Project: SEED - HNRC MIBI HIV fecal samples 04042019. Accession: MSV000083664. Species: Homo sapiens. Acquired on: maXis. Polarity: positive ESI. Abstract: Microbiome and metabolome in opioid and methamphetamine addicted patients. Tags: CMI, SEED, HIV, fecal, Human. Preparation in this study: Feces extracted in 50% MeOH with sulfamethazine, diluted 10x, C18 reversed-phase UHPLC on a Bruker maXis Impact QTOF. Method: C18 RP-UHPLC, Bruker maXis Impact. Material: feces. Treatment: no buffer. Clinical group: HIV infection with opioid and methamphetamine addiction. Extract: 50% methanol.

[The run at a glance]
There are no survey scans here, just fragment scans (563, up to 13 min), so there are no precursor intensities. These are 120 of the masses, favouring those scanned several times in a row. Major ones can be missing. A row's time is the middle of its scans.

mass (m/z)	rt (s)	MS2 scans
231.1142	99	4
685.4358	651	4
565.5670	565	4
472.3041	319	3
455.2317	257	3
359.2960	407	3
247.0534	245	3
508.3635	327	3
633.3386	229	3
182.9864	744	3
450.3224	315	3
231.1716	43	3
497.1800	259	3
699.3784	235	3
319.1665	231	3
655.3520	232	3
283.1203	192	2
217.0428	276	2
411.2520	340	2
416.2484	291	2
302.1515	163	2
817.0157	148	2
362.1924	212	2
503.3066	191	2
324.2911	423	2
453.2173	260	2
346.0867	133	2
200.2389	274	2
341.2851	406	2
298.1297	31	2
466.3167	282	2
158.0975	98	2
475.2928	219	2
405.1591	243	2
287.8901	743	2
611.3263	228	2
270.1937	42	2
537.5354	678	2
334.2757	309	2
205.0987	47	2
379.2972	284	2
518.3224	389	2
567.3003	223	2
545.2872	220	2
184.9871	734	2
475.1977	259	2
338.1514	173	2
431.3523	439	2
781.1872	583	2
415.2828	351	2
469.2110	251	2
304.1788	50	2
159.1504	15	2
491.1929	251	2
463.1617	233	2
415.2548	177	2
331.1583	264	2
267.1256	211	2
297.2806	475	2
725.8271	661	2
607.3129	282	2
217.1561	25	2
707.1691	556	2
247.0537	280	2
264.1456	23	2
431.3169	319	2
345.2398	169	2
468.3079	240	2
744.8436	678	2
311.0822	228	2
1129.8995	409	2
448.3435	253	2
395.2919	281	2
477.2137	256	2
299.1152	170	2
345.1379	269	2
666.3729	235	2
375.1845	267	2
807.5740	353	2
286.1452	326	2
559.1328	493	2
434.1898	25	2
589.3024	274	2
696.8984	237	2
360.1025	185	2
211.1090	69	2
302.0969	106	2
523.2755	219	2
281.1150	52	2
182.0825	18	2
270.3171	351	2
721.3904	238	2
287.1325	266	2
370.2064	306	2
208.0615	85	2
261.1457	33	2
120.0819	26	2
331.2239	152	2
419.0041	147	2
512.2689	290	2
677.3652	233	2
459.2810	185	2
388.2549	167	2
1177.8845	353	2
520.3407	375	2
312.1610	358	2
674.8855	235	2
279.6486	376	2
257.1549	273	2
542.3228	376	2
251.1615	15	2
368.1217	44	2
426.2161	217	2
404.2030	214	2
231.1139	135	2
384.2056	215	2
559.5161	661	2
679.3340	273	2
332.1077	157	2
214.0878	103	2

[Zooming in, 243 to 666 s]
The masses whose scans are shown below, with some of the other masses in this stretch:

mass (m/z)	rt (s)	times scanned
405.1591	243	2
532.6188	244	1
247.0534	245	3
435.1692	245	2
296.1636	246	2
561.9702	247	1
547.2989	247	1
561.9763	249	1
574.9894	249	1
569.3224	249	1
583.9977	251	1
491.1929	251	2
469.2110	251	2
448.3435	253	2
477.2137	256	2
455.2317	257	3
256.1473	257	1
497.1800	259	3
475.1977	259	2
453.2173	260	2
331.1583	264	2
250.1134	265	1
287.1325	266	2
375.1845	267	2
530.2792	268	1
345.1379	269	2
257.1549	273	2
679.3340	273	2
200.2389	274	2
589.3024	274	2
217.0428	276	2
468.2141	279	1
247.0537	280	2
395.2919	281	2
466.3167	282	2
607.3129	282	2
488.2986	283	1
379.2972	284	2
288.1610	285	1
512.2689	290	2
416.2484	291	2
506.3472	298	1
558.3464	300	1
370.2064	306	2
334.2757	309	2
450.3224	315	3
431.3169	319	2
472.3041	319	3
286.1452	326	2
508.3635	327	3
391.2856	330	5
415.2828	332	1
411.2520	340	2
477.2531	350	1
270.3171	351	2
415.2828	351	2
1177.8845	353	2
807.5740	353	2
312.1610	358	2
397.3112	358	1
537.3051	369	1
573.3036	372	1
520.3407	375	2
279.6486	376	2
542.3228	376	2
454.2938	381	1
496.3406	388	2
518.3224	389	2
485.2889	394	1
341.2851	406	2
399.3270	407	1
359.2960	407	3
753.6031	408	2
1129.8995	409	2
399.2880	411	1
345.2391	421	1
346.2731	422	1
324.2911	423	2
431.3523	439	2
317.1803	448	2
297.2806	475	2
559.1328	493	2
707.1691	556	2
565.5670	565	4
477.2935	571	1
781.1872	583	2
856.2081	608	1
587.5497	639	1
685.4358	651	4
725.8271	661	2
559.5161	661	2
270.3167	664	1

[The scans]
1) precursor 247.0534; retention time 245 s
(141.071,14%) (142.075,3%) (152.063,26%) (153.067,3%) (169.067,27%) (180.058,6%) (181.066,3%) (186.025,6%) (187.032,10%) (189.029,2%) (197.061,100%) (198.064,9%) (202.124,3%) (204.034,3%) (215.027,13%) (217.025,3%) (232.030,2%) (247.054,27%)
Ion formula probably C14H12ClO2+.
Peaks: 247.054 precursor; 215.027 C13H8ClO+ (loss of CH4O); 197.061 C13H9O2+ (loss of CH3Cl); 187.032 C12H8Cl+ (loss of C2H4O2); 169.067 C12H9O+ (loss of C2H3ClO); 141.071 C11H9+
Chance of each structure for C14H13ClO3 [M+H-H2O]+: COc1cc(C(O)c2ccccc2Cl)ccc1O (in silico) (5%); COc1ccc(C(O)c2ccccc2Cl)cc1O (in silico) (5%); something else (90%)

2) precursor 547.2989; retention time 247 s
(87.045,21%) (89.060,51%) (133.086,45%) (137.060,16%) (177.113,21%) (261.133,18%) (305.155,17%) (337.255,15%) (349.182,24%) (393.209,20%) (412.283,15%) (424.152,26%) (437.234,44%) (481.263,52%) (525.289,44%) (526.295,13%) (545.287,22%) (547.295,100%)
By mass alone: 89.060 C4H9O2+, 87.045 C4H7O2+. Often a marker: 89.060 (polyethylene glycol unit); isomers are possible. No confident formula. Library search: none.

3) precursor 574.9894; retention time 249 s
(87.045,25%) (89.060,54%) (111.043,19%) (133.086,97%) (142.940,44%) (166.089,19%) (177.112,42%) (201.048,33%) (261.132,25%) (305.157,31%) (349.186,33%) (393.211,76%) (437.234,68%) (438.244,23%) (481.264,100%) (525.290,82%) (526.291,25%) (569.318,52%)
By mass alone: 89.060 C4H9O2+, 87.045 C4H7O2+. Often a marker: 89.060 (polyethylene glycol unit); isomers are possible. No confident formula. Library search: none.

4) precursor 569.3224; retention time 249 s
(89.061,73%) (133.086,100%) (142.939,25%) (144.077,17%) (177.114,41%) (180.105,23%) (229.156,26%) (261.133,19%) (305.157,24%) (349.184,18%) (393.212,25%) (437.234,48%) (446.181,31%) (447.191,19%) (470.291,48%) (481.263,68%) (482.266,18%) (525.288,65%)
By mass alone: 89.061 C4H9O2+. Often a marker: 89.061 (polyethylene glycol unit); isomers are possible. No confident formula. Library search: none.

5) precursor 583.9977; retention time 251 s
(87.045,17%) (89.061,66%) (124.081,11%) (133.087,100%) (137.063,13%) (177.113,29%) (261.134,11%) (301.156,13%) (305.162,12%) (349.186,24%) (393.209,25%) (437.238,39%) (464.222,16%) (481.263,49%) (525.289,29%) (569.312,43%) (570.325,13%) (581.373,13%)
By mass alone: 89.061 C4H9O2+, 87.045 C4H7O2+. Often a marker: 89.061 (polyethylene glycol unit); isomers are possible. No confident formula. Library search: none.

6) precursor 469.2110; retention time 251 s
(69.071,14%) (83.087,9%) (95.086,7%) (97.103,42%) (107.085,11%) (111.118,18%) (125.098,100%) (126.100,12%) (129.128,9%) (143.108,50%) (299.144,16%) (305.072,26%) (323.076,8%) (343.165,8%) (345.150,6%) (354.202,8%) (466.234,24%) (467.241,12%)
By mass alone: 111.118 C8H15+, 97.103 C7H13+, 95.086 C7H11+, 83.087 C6H11+, 69.071 C5H9+. No confident formula. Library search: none.

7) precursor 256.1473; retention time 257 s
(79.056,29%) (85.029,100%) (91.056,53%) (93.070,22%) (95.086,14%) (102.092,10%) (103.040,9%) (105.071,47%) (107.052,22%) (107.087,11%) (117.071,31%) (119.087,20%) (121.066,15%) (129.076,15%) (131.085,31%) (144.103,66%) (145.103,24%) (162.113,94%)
By mass alone: 145.103 C11H13+, 119.087 C9H11+, 117.071 C9H9+, 107.087 C8H11+, 105.071 C8H9+, 93.070 C7H9+, 91.056 C7H7+, 79.056 C6H7+. Often a marker: 91.056 (benzyl or tropylium); isomers are possible. No confident formula. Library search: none.

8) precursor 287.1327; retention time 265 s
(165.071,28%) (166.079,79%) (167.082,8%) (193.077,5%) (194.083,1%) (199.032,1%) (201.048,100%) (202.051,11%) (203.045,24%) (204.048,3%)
[M+H]+ of C17H19ClN2, probably 1-[(4-Chlorophenyl)phenylmethyl]piperazine, Clc1ccc(C(c2ccccc2)N2CCNCC2)cc1. Class: Benzene and substituted derivatives.
Peaks: 201.048 C13H10Cl+ from *C(c1ccccc1)c1ccc(Cl)cc1; 165.071 C13H9+
Chance of each structure for C17H19ClN2 [M+H]+: 1-[(4-Chlorophenyl)phenylmethyl]piperazine, Clc1ccc(C(c2ccccc2)N2CCNCC2)cc1 (86%); something else (14%)

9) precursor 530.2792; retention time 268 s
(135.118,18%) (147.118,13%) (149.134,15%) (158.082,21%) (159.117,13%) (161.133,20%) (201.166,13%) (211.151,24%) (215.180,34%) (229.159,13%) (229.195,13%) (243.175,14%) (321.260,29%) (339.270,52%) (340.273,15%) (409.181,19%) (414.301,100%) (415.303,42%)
[M+H]+ of C26H43NO8S; probably glycodeoxycholic acid 3-sulfate, CC(CCC(=O)NCC(=O)O)C1CCC2C3CCC4CC(OS(=O)(=O)O)CCC4(C)C3CC(O)C12C or a near isomer. Class: Steroids and steroid derivatives.
Peaks: 339.270 C24H35O+; 321.260 C24H33+; 243.175 C17H23O+; 229.195 C17H25+; 229.159 C16H21O+; 215.180 C16H23+; 211.151 C16H19+; 201.166 C15H21+; 161.133 C12H17+; 159.117 C12H15+; 158.082 C7H12NO3+; 149.134 C11H17+; 147.118 C11H15+; 135.118 C10H15+
Chance of each structure for C26H43NO8S [M+H]+: glycodeoxycholic acid 3-sulfate, CC(CCC(=O)NCC(=O)O)C1CCC2C3CCC4CC(OS(=O)(=O)O)CCC4(C)C3CC(O)C12C (16%); CC(CCC(=O)NCC(=O)O)C1CCC2C3C(O)CC4CC(OS(=O)(=O)O)CCC4(C)C3CCC12C (6%); something else (78%)

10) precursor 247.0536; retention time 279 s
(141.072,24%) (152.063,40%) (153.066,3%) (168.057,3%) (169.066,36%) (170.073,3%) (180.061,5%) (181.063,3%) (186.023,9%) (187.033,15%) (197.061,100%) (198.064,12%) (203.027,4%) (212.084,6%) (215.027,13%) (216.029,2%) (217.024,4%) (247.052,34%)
Ion formula probably C14H12ClO2+.
Peaks: 247.052 precursor; 215.027 C13H8ClO+ (loss of CH4O); 197.061 C13H9O2+ (loss of CH3Cl); 187.033 C12H8Cl+ (loss of C2H4O2); 169.066 C12H9O+ (loss of C2H3ClO); 141.072 C11H9+
Chance of each structure for C14H13ClO3 [M+H-H2O]+: COc1cc(C(O)c2ccccc2Cl)ccc1O (in silico) (5%); COc1ccc(C(O)c2ccccc2Cl)cc1O (in silico) (5%); something else (90%)

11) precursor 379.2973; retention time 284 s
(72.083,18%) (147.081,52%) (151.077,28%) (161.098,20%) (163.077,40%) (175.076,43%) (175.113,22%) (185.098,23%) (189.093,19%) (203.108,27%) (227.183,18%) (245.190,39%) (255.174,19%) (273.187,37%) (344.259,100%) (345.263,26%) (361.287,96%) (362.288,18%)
Ion formula probably C22H39N2O3+.
Peaks: 361.287 C22H37N2O2+ (loss of H2O); 344.259 C22H34NO2+ (loss of H2O + NH3); 255.174 C13H23N2O3+; 245.190 C17H25O+; 203.108 C13H15O2+; 189.093 C12H13O2+; 185.098 C13H13O+; 175.113 C12H15O+; 175.076 C11H11O2+; 163.077 C10H11O2+; 161.098 C11H13O+; 151.077 C9H11O2+; 147.081 C10H11O+; 72.083 C4H10N+

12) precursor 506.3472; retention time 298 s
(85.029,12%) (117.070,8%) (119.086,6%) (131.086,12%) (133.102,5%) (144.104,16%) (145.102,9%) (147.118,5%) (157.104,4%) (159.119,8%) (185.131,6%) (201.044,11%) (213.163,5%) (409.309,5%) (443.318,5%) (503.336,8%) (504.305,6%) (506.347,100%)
By mass alone: 159.119 C12H15+, 147.118 C11H15+, 133.102 C10H13+, 85.029 C4H5O2+. No confident formula. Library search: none.

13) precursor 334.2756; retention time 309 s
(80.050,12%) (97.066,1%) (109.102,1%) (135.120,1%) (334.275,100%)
Composition C21H36NO2+; not identified further.
Peaks: 334.275 precursor; 109.102 C8H13+; 97.066 C6H9O+; 80.050 C5H6N+

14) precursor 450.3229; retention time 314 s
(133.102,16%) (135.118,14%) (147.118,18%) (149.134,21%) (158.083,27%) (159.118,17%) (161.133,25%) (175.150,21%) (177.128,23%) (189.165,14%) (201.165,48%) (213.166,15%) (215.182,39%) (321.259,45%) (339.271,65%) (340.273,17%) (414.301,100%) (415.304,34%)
Neutral formula C26H43NO5 ([M+H]+); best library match Glycoursodeoxycholic acid, SMILES CC(CCC(=O)NCC(=O)O)C1CCC2C3C(O)CC4CC(O)CCC4(C)C3CCC12C. The spectrum does not separate it from glycodeoxycholic acid (CC(CCC(=O)NCC(=O)O)C1CCC2C3CCC4CC(O)CCC4(C)C3CC(O)C12C). Compound class: Steroids and steroid derivatives.
Peaks: 414.301 C26H40NO3+ (loss of 2 H2O); 339.271 C24H35O+; 321.259 C24H33+; 215.182 C16H23+; 213.166 C16H21+; 201.165 C15H21+; 189.165 C14H21+; 177.128 C12H17O+; 175.150 C13H19+; 161.133 C12H17+; 159.118 C12H15+; 158.083 C7H12NO3+; 149.134 C11H17+; 147.118 C11H15+; 135.118 C10H15+; 133.102 C10H13+

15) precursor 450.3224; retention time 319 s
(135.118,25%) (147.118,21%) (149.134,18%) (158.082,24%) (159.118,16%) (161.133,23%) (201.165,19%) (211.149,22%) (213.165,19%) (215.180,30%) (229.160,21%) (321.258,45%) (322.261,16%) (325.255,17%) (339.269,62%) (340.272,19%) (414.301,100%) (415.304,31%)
Level 2: glycodeoxycholic acid | C26H43NO5 | [M+H]+ | CC(CCC(=O)NCC(=O)O)C1CCC2C3CCC4CC(O)CCC4(C)C3CC(O)C12C. Class: Lipids and lipid-like molecules > Steroids and steroid derivatives.
Peaks: 414.301 C26H40NO3+ (loss of 2 H2O); 339.269 C24H35O+; 321.258 C24H33+; 229.160 C16H21O+; 215.180 C16H23+; 213.165 C16H21+; 211.149 C16H19+; 201.165 C15H21+; 161.133 C12H17+; 159.118 C12H15+; 158.082 C7H12NO3+ from *C(C)CCC(=O)NCC(=O)O; 149.134 C11H17+; 147.118 C11H15+; 135.118 C10H15+

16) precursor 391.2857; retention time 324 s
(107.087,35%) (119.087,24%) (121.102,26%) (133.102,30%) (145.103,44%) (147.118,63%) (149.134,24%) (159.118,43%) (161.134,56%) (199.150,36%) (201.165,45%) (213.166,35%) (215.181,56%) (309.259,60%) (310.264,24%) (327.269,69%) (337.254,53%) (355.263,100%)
[M+H]+ of 12-Ketolithocholic acid (C24H38O4); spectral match. CC(CCC(=O)O)C1CCC2C3CCC4CC(O)CCC4(C)C3CC(=O)C12C. (Lipids and lipid-like molecules > Steroids and steroid derivatives).
Peaks: 355.263 C24H35O2+ (loss of 2 H2O); 337.254 C24H33O+ (loss of 3 H2O); 327.269 C23H35O+ (loss of CH2O2 + H2O); 309.259 C23H33+; 215.181 C16H23+; 213.166 C16H21+; 201.165 C15H21+; 199.150 C15H19+; 161.134 C12H17+; 159.118 C12H15+; 149.134 C11H17+; 147.118 C11H15+; 145.103 C11H13+; 133.102 C10H13+; 121.102 C9H13+; 119.087 C9H11+; 107.087 C8H11+

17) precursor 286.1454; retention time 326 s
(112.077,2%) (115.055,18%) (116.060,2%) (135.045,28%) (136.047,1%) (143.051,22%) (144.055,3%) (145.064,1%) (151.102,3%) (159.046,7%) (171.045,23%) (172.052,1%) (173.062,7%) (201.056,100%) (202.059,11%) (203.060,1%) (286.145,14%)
Level 2: Piperine | C17H19NO3 | [M+H]+ | O=C(C=CC=Cc1ccc2c(c1)OCO2)N1CCCCC1. (Alkaloids and derivatives).
Peaks: 286.145 precursor; 201.056 C12H9O3+ from *C(=O)C=CC=Cc1ccc2c(c1)OCO2; 173.062 C11H9O2+ from *C=CC=Cc1ccc2c(c1)OCO2; 171.045 C11H7O2+; 159.046 C10H7O2+; 143.051 C10H7O+; 135.045 C8H7O2+; 115.055 C9H7+

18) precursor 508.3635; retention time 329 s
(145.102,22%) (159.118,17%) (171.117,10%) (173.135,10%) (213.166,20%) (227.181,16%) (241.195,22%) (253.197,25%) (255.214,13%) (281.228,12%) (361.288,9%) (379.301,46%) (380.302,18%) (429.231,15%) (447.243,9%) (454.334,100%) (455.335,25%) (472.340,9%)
Ion C29H50NO6+, likely [M+H]+ of C29H49NO6; structure open. Class: Steroids and steroid derivatives.
Peaks: 454.334 C29H44NO3+ (loss of 3 H2O); 379.301 C27H39O+; 255.214 C19H27+; 253.197 C19H25+; 227.181 C17H23+; 213.166 C16H21+; 173.135 C13H17+; 171.117 C13H15+; 159.118 C12H15+; 145.102 C11H13+
Chance of each structure for C29H49NO6 [M+H]+: CC(CCCC(C)C1CCC2C3C(O)CC4CC(O)CCC4(C)C3CC(O)C12C)C(=O)NCC(=O)O (in silico) (16%); something else (84%)

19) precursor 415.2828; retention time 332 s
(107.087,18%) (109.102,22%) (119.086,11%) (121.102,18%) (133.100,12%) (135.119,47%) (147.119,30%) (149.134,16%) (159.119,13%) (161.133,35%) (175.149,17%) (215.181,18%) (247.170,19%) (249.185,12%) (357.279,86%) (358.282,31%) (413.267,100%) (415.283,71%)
[M+Na]+ of C24H40O4. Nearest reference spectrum ChenoDeoxyCholic acid, CC(CCC(=O)O)C1CCC2C3C(O)CC4CC(O)CCC4(C)C3CCC12C; the fit is partial, so an isomer is as likely. Could also be Deoxycholic acid (CC(CCC(=O)O)C1CCC2C3CCC4CC(O)CCC4(C)C3CC(O)C12C). Compound class: Lipids and lipid-like molecules > Steroids and steroid derivatives.
Peaks: 415.283 precursor; 175.149 C13H19+; 161.133 C12H17+; 159.119 C12H15+; 149.134 C11H17+; 147.119 C11H15+; 135.119 C10H15+; 121.102 C9H13+; 119.086 C9H11+; 109.102 C8H13+; 107.087 C8H11+

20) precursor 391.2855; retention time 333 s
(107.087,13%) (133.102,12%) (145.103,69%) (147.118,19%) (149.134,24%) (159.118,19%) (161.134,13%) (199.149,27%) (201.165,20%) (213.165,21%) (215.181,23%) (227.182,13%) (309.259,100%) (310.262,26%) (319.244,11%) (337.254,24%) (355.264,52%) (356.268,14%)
C24H38O4, seen as [M+H]+. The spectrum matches 12-Ketolithocholic acid, CC(CCC(=O)O)C1CCC2C3CCC4CC(O)CCC4(C)C3CC(=O)C12C (MSI level 2). Belongs to Lipids and lipid-like molecules > Steroids and steroid derivatives.
Peaks: 355.264 C24H35O2+ (loss of 2 H2O); 337.254 C24H33O+ (loss of 3 H2O); 319.244 C24H31+; 309.259 C23H33+; 227.182 C17H23+; 215.181 C16H23+; 213.165 C16H21+; 201.165 C15H21+; 199.149 C15H19+; 161.134 C12H17+; 159.118 C12H15+; 149.134 C11H17+; 147.118 C11H15+; 145.103 C11H13+; 133.102 C10H13+; 107.087 C8H11+

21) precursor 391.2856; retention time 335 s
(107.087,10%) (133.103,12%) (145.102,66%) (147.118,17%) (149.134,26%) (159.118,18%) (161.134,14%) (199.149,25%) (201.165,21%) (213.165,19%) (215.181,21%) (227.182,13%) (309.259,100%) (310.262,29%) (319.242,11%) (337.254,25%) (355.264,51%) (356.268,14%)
12-Ketolithocholic acid, C24H38O4, [M+H]+, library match (level 2). SMILES C12CC(=O)C3(C)C(C(C)CCC(=O)O)CCC3C1CCC1CC(O)CCC12C. Belongs to Lipids and lipid-like molecules / Steroids and steroid derivatives.
Peaks: 355.264 C24H35O2+ (loss of 2 H2O); 337.254 C24H33O+ (loss of 3 H2O); 319.242 C24H31+; 309.259 C23H33+; 227.182 C17H23+; 215.181 C16H23+; 213.165 C16H21+; 201.165 C15H21+; 199.149 C15H19+; 161.134 C12H17+; 159.118 C12H15+; 149.134 C11H17+; 147.118 C11H15+; 145.102 C11H13+; 133.103 C10H13+; 107.087 C8H11+

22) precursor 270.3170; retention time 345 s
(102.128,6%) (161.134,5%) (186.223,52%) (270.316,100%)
Composition C18H40N+; not identified further. Class: Organonitrogen compounds.
Peaks: 270.316 precursor; 186.223 C12H28N+ (loss of C6H12); 102.128 C6H16N+

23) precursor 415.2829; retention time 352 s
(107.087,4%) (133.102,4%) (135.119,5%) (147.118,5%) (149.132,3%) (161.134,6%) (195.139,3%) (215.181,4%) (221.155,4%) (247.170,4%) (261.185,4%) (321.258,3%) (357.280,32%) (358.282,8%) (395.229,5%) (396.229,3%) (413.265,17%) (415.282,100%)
[M+Na]+ of C24H40O4: Deoxycholic acid, CC(CCC(=O)O)C1CCC2C3CCC4CC(O)CCC4(C)C3CC(O)C12C, or an isomer much like it. Class: Steroids and steroid derivatives.
Peaks: 415.282 precursor; 215.181 C16H23+; 161.134 C12H17+; 147.118 C11H15+; 135.119 C10H15+; 133.102 C10H13+; 107.087 C8H11+
Chance of each structure for C24H40O4 [M+Na]+: Deoxycholic acid, CC(CCC(=O)O)C1CCC2C3CCC4CC(O)CCC4(C)C3CC(O)C12C (46%); CC(CCC(=O)O)C1CCC2C3CCC4CC(O)CCC4(C)C3C(O)CC12C (6%); ChenoDeoxyCholic acid, CC(CCC(=O)O)C1CCC2C3C(O)CC4CC(O)CCC4(C)C3CCC12C (5%); CC(CCC(=O)O)C1CC(O)C2C3CCC4CC(O)CCC4(C)C3CCC12C (3%); Avideoxycholic acid, CC(CCC(=O)O)C1C(O)CC2C3CCC4CC(O)CCC4(C)C3CCC21C (3%); something else (37%)

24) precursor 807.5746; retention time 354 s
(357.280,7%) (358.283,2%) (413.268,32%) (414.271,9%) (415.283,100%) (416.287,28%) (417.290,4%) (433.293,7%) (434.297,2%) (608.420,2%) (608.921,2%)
Elutes with scan 23, and the two masses fit one molecule, C24H40O4, as [M+Na]+ there and [2M+Na]+ here. The ion is then C48H80NaO8+.
Peaks: 415.283 C24H40NaO4+; 413.268 C24H38NaO4+

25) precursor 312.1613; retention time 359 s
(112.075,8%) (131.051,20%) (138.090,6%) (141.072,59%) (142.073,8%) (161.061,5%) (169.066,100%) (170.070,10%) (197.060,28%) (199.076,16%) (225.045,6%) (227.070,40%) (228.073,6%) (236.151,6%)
Composition C19H22NO3+; not identified further. Class: Benzodioxoles.
Peaks: 227.070 C14H11O3+ (loss of C5H11N); 199.076 C13H11O2+; 197.060 C13H9O2+; 169.066 C12H9O+; 161.061 C10H9O2+; 141.072 C11H9+; 131.051 C9H7O+; 112.075 C6H10NO+

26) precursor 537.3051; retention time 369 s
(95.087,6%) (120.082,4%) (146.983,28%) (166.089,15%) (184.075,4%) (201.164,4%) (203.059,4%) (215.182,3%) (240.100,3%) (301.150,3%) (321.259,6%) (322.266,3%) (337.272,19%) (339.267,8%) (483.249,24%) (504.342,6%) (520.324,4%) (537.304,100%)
By mass alone: 120.082 C8H10N+, 95.087 C7H11+. No confident formula. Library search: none.

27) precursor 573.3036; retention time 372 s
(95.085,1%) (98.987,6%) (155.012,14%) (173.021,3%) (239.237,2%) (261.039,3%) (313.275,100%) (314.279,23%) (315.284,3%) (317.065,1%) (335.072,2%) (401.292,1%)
Likely the lipid LPI 16:0 (C25H49O12P, [M+H]+).
Peaks: 313.275 C19H37O3+; 155.012 C3H8O5P+

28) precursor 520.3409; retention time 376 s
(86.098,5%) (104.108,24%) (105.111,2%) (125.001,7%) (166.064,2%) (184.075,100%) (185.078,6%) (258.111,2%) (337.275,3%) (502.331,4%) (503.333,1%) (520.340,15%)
lysophosphatidylcholine; LPC 18:2; C26H50NO7P; [M+H]+. The chain is known only by its carbons and double bonds.
Peaks: 520.340 precursor; 502.331 C26H49NO6P+ (loss of H2O); 184.075 C5H15NO4P+; 125.001 C2H6O4P+; 104.108 C5H14NO+; 86.098 C5H12N+

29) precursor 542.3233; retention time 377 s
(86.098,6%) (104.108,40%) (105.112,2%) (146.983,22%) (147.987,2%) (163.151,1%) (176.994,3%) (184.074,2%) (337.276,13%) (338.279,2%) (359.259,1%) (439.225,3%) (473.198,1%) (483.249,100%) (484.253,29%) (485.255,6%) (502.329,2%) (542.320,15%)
Elutes with scan 28, and the two masses fit one molecule, C26H50NO7P, as [M+H]+ there and [M+Na]+ here. So this ion is probably C26H50NNaO7P+.
Peaks: 542.320 precursor; 483.249 C23H41NaO7P+ (loss of C3H9N); 146.983 C2H5NaO4P+; 104.108 C5H14NO+; 86.098 C5H12N+

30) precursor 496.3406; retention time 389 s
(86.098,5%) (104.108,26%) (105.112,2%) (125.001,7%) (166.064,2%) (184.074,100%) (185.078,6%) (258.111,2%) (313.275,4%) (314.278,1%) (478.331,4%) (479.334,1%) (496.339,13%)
Level 3: LPC 16:0 | C24H50NO7P | [M+H]+. Branching and the place of the chain on the backbone are not determined.
Peaks: 496.339 precursor; 313.275 C19H37O3+; 184.074 C5H15NO4P+; 125.001 C2H6O4P+; 104.108 C5H14NO+; 86.098 C5H12N+

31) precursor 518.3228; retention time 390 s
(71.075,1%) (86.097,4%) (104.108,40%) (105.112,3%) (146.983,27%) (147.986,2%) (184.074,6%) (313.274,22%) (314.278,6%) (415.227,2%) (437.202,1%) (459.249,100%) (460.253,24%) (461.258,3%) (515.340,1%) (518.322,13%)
Appears at about the same time as scan 30, and the two masses fit one molecule, C24H50NO7P, as [M+H]+ there and [M+Na]+ here. Tentative: LPC 16:0 (C24H50NO7P, [M+Na]+). Compound class: lysophosphatidylcholine.
Peaks: 518.322 precursor; 459.249 C21H41NaO7P+ (loss of C3H9N); 415.227 C19H37NaO6P+; 313.274 C19H37O3+; 146.983 C2H5NaO4P+; 104.108 C5H14NO+; 86.097 C5H12N+

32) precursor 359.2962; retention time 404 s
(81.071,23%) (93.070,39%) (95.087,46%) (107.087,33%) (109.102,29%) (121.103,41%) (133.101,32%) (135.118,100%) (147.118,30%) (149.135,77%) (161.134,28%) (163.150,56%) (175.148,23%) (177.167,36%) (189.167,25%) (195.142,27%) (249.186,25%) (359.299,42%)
Composition C24H39O2+; not identified further. Class: Steroids and steroid derivatives.
Peaks: 359.299 precursor; 249.186 C16H25O2+; 177.167 C13H21+; 175.148 C13H19+; 163.150 C12H19+; 161.134 C12H17+; 149.135 C11H17+; 147.118 C11H15+; 135.118 C10H15+; 133.101 C10H13+; 121.103 C9H13+; 109.102 C8H13+; 107.087 C8H11+; 95.087 C7H11+; 93.070 C7H9+; 81.071 C6H9+

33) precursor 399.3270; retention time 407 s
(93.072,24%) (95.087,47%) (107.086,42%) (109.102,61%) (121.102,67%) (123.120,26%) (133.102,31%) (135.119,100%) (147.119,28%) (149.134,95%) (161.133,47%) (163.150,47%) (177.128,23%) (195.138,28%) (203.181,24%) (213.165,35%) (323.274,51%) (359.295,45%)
Composition C27H43O2+; not identified further. Class: Steroids and steroid derivatives.
Peaks: 359.295 C24H39O2+ (loss of C3H4); 323.274 C24H35+ (loss of C3H8O2); 213.165 C16H21+; 203.181 C15H23+; 195.138 C12H19O2+; 177.128 C12H17O+; 163.150 C12H19+; 161.133 C12H17+; 149.134 C11H17+; 147.119 C11H15+; 135.119 C10H15+; 133.102 C10H13+; 121.102 C9H13+; 109.102 C8H13+; 107.086 C8H11+; 95.087 C7H11+; 93.072 C7H9+

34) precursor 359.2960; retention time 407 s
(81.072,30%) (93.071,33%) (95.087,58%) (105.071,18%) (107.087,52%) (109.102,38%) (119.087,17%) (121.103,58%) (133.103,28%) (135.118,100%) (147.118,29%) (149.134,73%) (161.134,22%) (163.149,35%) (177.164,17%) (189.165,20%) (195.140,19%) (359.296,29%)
Composition C24H39O2+; not identified further. Class: Steroids and steroid derivatives.
Peaks: 359.296 precursor; 195.140 C12H19O2+; 189.165 C14H21+; 177.164 C13H21+; 163.149 C12H19+; 161.134 C12H17+; 149.134 C11H17+; 147.118 C11H15+; 135.118 C10H15+; 133.103 C10H13+; 121.103 C9H13+; 119.087 C9H11+; 109.102 C8H13+; 107.087 C8H11+; 105.071 C8H9+; 95.087 C7H11+; 93.071 C7H9+; 81.072 C6H9+

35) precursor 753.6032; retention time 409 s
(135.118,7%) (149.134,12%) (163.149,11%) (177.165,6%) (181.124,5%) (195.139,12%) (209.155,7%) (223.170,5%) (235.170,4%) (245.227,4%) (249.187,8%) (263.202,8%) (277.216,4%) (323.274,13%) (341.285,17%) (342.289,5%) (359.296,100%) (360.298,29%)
Composition C48H81O6+; not identified further. Class: Steroids and steroid derivatives.
Peaks: 359.296 C24H39O2+; 341.285 C24H37O+; 323.274 C24H35+; 263.202 C17H27O2+; 249.187 C16H25O2+; 245.227 C18H29+; 223.170 C14H23O2+; 209.155 C13H21O2+; 195.139 C12H19O2+; 181.124 C11H17O2+; 177.165 C13H21+; 163.149 C12H19+; 149.134 C11H17+; 135.118 C10H15+

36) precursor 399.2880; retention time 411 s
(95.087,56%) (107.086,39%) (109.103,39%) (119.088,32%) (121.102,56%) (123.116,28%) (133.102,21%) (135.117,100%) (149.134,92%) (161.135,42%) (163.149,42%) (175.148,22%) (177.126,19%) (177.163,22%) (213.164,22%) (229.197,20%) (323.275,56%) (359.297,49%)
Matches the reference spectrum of Lithocholic acid. Formula C24H40O3, ion [M+Na]+, structure CC(CCC(=O)O)C1CCC2C3CCC4CC(O)CCC4(C)C3CCC12C. Belongs to Steroids and steroid derivatives.
Peaks: 229.197 C17H25+; 177.126 C10H18NaO+; 163.149 C12H19+; 161.135 C12H17+; 149.134 C11H17+; 135.117 C10H15+; 133.102 C10H13+; 121.102 C9H13+; 119.088 C9H11+; 109.103 C8H13+; 107.086 C8H11+; 95.087 C7H11+

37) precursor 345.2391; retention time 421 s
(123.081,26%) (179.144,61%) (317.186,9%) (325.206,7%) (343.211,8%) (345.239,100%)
Tentative formulas, best first: C17H33N2O5+ 0.24. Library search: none.

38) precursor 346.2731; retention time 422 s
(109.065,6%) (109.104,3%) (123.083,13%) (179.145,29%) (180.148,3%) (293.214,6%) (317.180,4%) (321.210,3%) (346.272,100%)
Likely the lipid NAE 18:2 (C20H37NO2, [M+Na]+). Another ion of the same compound would help confirm this.
Peaks: 346.272 precursor; 179.145 C12H19O+; 123.083 C8H11O+; 109.065 C7H9O+

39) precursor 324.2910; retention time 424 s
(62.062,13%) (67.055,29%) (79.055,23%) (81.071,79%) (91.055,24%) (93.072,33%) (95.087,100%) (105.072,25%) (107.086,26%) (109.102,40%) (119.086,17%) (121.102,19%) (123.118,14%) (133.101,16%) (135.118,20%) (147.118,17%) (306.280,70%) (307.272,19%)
Comes out with scan 38, and together they fit one molecule, C20H37NO2, as [M+Na]+ there and [M+H]+ here. So this ion is probably C20H38NO2+.
Peaks: 306.280 C20H36NO+ (loss of H2O); 147.118 C11H15+; 135.118 C10H15+; 133.101 C10H13+; 123.118 C9H15+; 121.102 C9H13+; 119.086 C9H11+; 109.102 C8H13+; 107.086 C8H11+; 105.072 C8H9+; 95.087 C7H11+; 93.072 C7H9+; 91.055 C7H7+; 81.071 C6H9+; 79.055 C6H7+; 67.055 C5H7+; 62.062 C2H8NO+

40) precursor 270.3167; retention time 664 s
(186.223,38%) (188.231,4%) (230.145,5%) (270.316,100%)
Composition C18H40N+; not identified further. Class: Organonitrogen compounds.
Peaks: 270.316 precursor; 186.223 C12H28N+ (loss of C6H12)

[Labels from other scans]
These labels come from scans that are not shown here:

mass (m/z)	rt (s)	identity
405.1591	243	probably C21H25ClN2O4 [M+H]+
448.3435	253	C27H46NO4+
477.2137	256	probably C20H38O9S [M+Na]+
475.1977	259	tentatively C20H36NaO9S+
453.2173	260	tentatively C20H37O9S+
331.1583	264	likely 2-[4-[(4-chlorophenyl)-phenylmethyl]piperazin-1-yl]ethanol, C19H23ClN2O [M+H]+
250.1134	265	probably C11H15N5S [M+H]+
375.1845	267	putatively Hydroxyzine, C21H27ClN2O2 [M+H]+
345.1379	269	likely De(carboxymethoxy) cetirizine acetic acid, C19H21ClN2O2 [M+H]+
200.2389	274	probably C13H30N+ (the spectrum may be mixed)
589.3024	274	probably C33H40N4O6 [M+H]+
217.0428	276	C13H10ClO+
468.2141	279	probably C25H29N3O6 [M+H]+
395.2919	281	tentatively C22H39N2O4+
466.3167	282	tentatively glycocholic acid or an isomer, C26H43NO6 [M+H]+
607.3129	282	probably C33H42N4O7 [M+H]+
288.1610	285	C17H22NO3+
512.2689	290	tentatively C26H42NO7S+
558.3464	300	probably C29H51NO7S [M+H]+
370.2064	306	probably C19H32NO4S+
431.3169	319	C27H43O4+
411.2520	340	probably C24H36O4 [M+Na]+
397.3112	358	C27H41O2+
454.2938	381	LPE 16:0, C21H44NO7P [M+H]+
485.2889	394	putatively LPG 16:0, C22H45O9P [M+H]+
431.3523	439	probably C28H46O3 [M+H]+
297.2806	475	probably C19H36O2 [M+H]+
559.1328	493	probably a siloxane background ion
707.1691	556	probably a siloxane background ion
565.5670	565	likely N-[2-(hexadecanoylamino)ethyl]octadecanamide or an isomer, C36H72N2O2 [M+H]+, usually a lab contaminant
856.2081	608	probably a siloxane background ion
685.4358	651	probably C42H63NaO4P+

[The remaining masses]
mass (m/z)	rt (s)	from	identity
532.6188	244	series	probably an ethoxylated polymer, in a series with steps of C2H4O
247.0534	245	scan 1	tentatively C14H12ClO2+
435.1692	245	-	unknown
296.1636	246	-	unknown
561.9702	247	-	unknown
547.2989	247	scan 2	unknown
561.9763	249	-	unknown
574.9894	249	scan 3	unknown
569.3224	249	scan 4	unknown
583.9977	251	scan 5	unknown
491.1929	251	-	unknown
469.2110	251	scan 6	unknown
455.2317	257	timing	probably [M+H]+ of the molecule that gives 477.2137 (C20H38O9S)
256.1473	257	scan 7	unknown
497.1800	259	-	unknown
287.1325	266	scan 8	likely 1-[(4-Chlorophenyl)phenylmethyl]piperazine, C17H19ClN2 [M+H]+
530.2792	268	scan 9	likely glycodeoxycholic acid 3-sulfate or an isomer, C26H43NO8S [M+H]+
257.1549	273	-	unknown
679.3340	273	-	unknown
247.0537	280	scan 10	tentatively C14H12ClO2+
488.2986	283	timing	probably [M+Na]+ of the molecule that gives 466.3167 (tentatively glycocholic acid or an isomer)
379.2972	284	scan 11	tentatively C22H39N2O3+
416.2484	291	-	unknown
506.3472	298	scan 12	unknown
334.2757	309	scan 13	C21H36NO2+
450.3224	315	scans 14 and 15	putatively Glycoursodeoxycholic acid or an isomer, C26H43NO5 [M+H]+
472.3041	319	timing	probably [M+Na]+ of the molecule that gives 450.3224 (putatively Glycoursodeoxycholic acid or an isomer)
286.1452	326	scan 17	putatively Piperine, C17H19NO3 [M+H]+
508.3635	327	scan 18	probably C29H49NO6 [M+H]+
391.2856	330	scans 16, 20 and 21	putatively 12-Ketolithocholic acid, C24H38O4 [M+H]+
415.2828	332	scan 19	tentatively ChenoDeoxyCholic acid or an isomer, C24H40O4 [M+Na]+
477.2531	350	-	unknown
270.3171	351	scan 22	C18H40N+
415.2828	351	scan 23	Deoxycholic acid or an isomer, C24H40O4 [M+Na]+
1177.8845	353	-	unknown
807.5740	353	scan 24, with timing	probably [2M+Na]+ of the molecule that gives 415.2828 (Deoxycholic acid or an isomer)
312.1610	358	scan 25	C19H22NO3+
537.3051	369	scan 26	unknown
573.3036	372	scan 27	likely LPI 16:0, C25H49O12P [M+H]+
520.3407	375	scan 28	LPC 18:2, C26H50NO7P [M+H]+
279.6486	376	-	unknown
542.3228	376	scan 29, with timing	probably [M+Na]+ of the molecule that gives 520.3407 (LPC 18:2)
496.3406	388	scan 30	LPC 16:0, C24H50NO7P [M+H]+
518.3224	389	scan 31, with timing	probably [M+Na]+ of the molecule that gives 496.3406 (LPC 16:0)
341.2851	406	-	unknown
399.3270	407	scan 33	C27H43O2+
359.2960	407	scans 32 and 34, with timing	probably [M+H-H2O]+ of the molecule that gives 399.2880 (putatively Lithocholic acid)
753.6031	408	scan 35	C48H81O6+
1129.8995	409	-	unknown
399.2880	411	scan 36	putatively Lithocholic acid, C24H40O3 [M+Na]+
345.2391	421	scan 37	unknown
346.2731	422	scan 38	likely NAE 18:2, C20H37NO2 [M+Na]+
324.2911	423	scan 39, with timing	probably [M+H]+ of the molecule that gives 346.2731 (likely NAE 18:2)
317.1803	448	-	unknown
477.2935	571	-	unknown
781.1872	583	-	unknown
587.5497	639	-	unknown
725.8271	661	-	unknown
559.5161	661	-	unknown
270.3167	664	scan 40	C18H40N+

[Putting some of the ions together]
- At 256 s, 2 masses probably come from one molecule, C20H38O9S: 477.2137 [M+Na]+ and 455.2317 [M+H]+.
- At 282 s, 2 masses probably come from one molecule, tentatively glycocholic acid or an isomer (C26H43NO6): 466.3167 [M+H]+ and 488.2986 [M+Na]+.
- At 315 s, 2 masses probably come from one molecule, putatively Glycoursodeoxycholic acid or an isomer (C26H43NO5): 450.3224 [M+H]+ and 472.3041 [M+Na]+.
- At 351 s, 2 masses probably come from one molecule, Deoxycholic acid or an isomer (C24H40O4): 415.2828 [M+Na]+ and 807.5740 [2M+Na]+.
- At 375 s, 2 masses probably come from one molecule, LPC 18:2 (C26H50NO7P): 520.3407 [M+H]+ and 542.3228 [M+Na]+.
- At 388 s, 2 masses probably come from one molecule, LPC 16:0 (C24H50NO7P): 496.3406 [M+H]+ and 518.3224 [M+Na]+.
- At 411 s, 2 masses probably come from one molecule, putatively Lithocholic acid (C24H40O3): 399.2880 [M+Na]+ and 359.2960 [M+H-H2O]+.
- At 422 s, 2 masses probably come from one molecule, likely NAE 18:2 (C20H37NO2): 346.2731 [M+Na]+ and 324.2911 [M+H]+.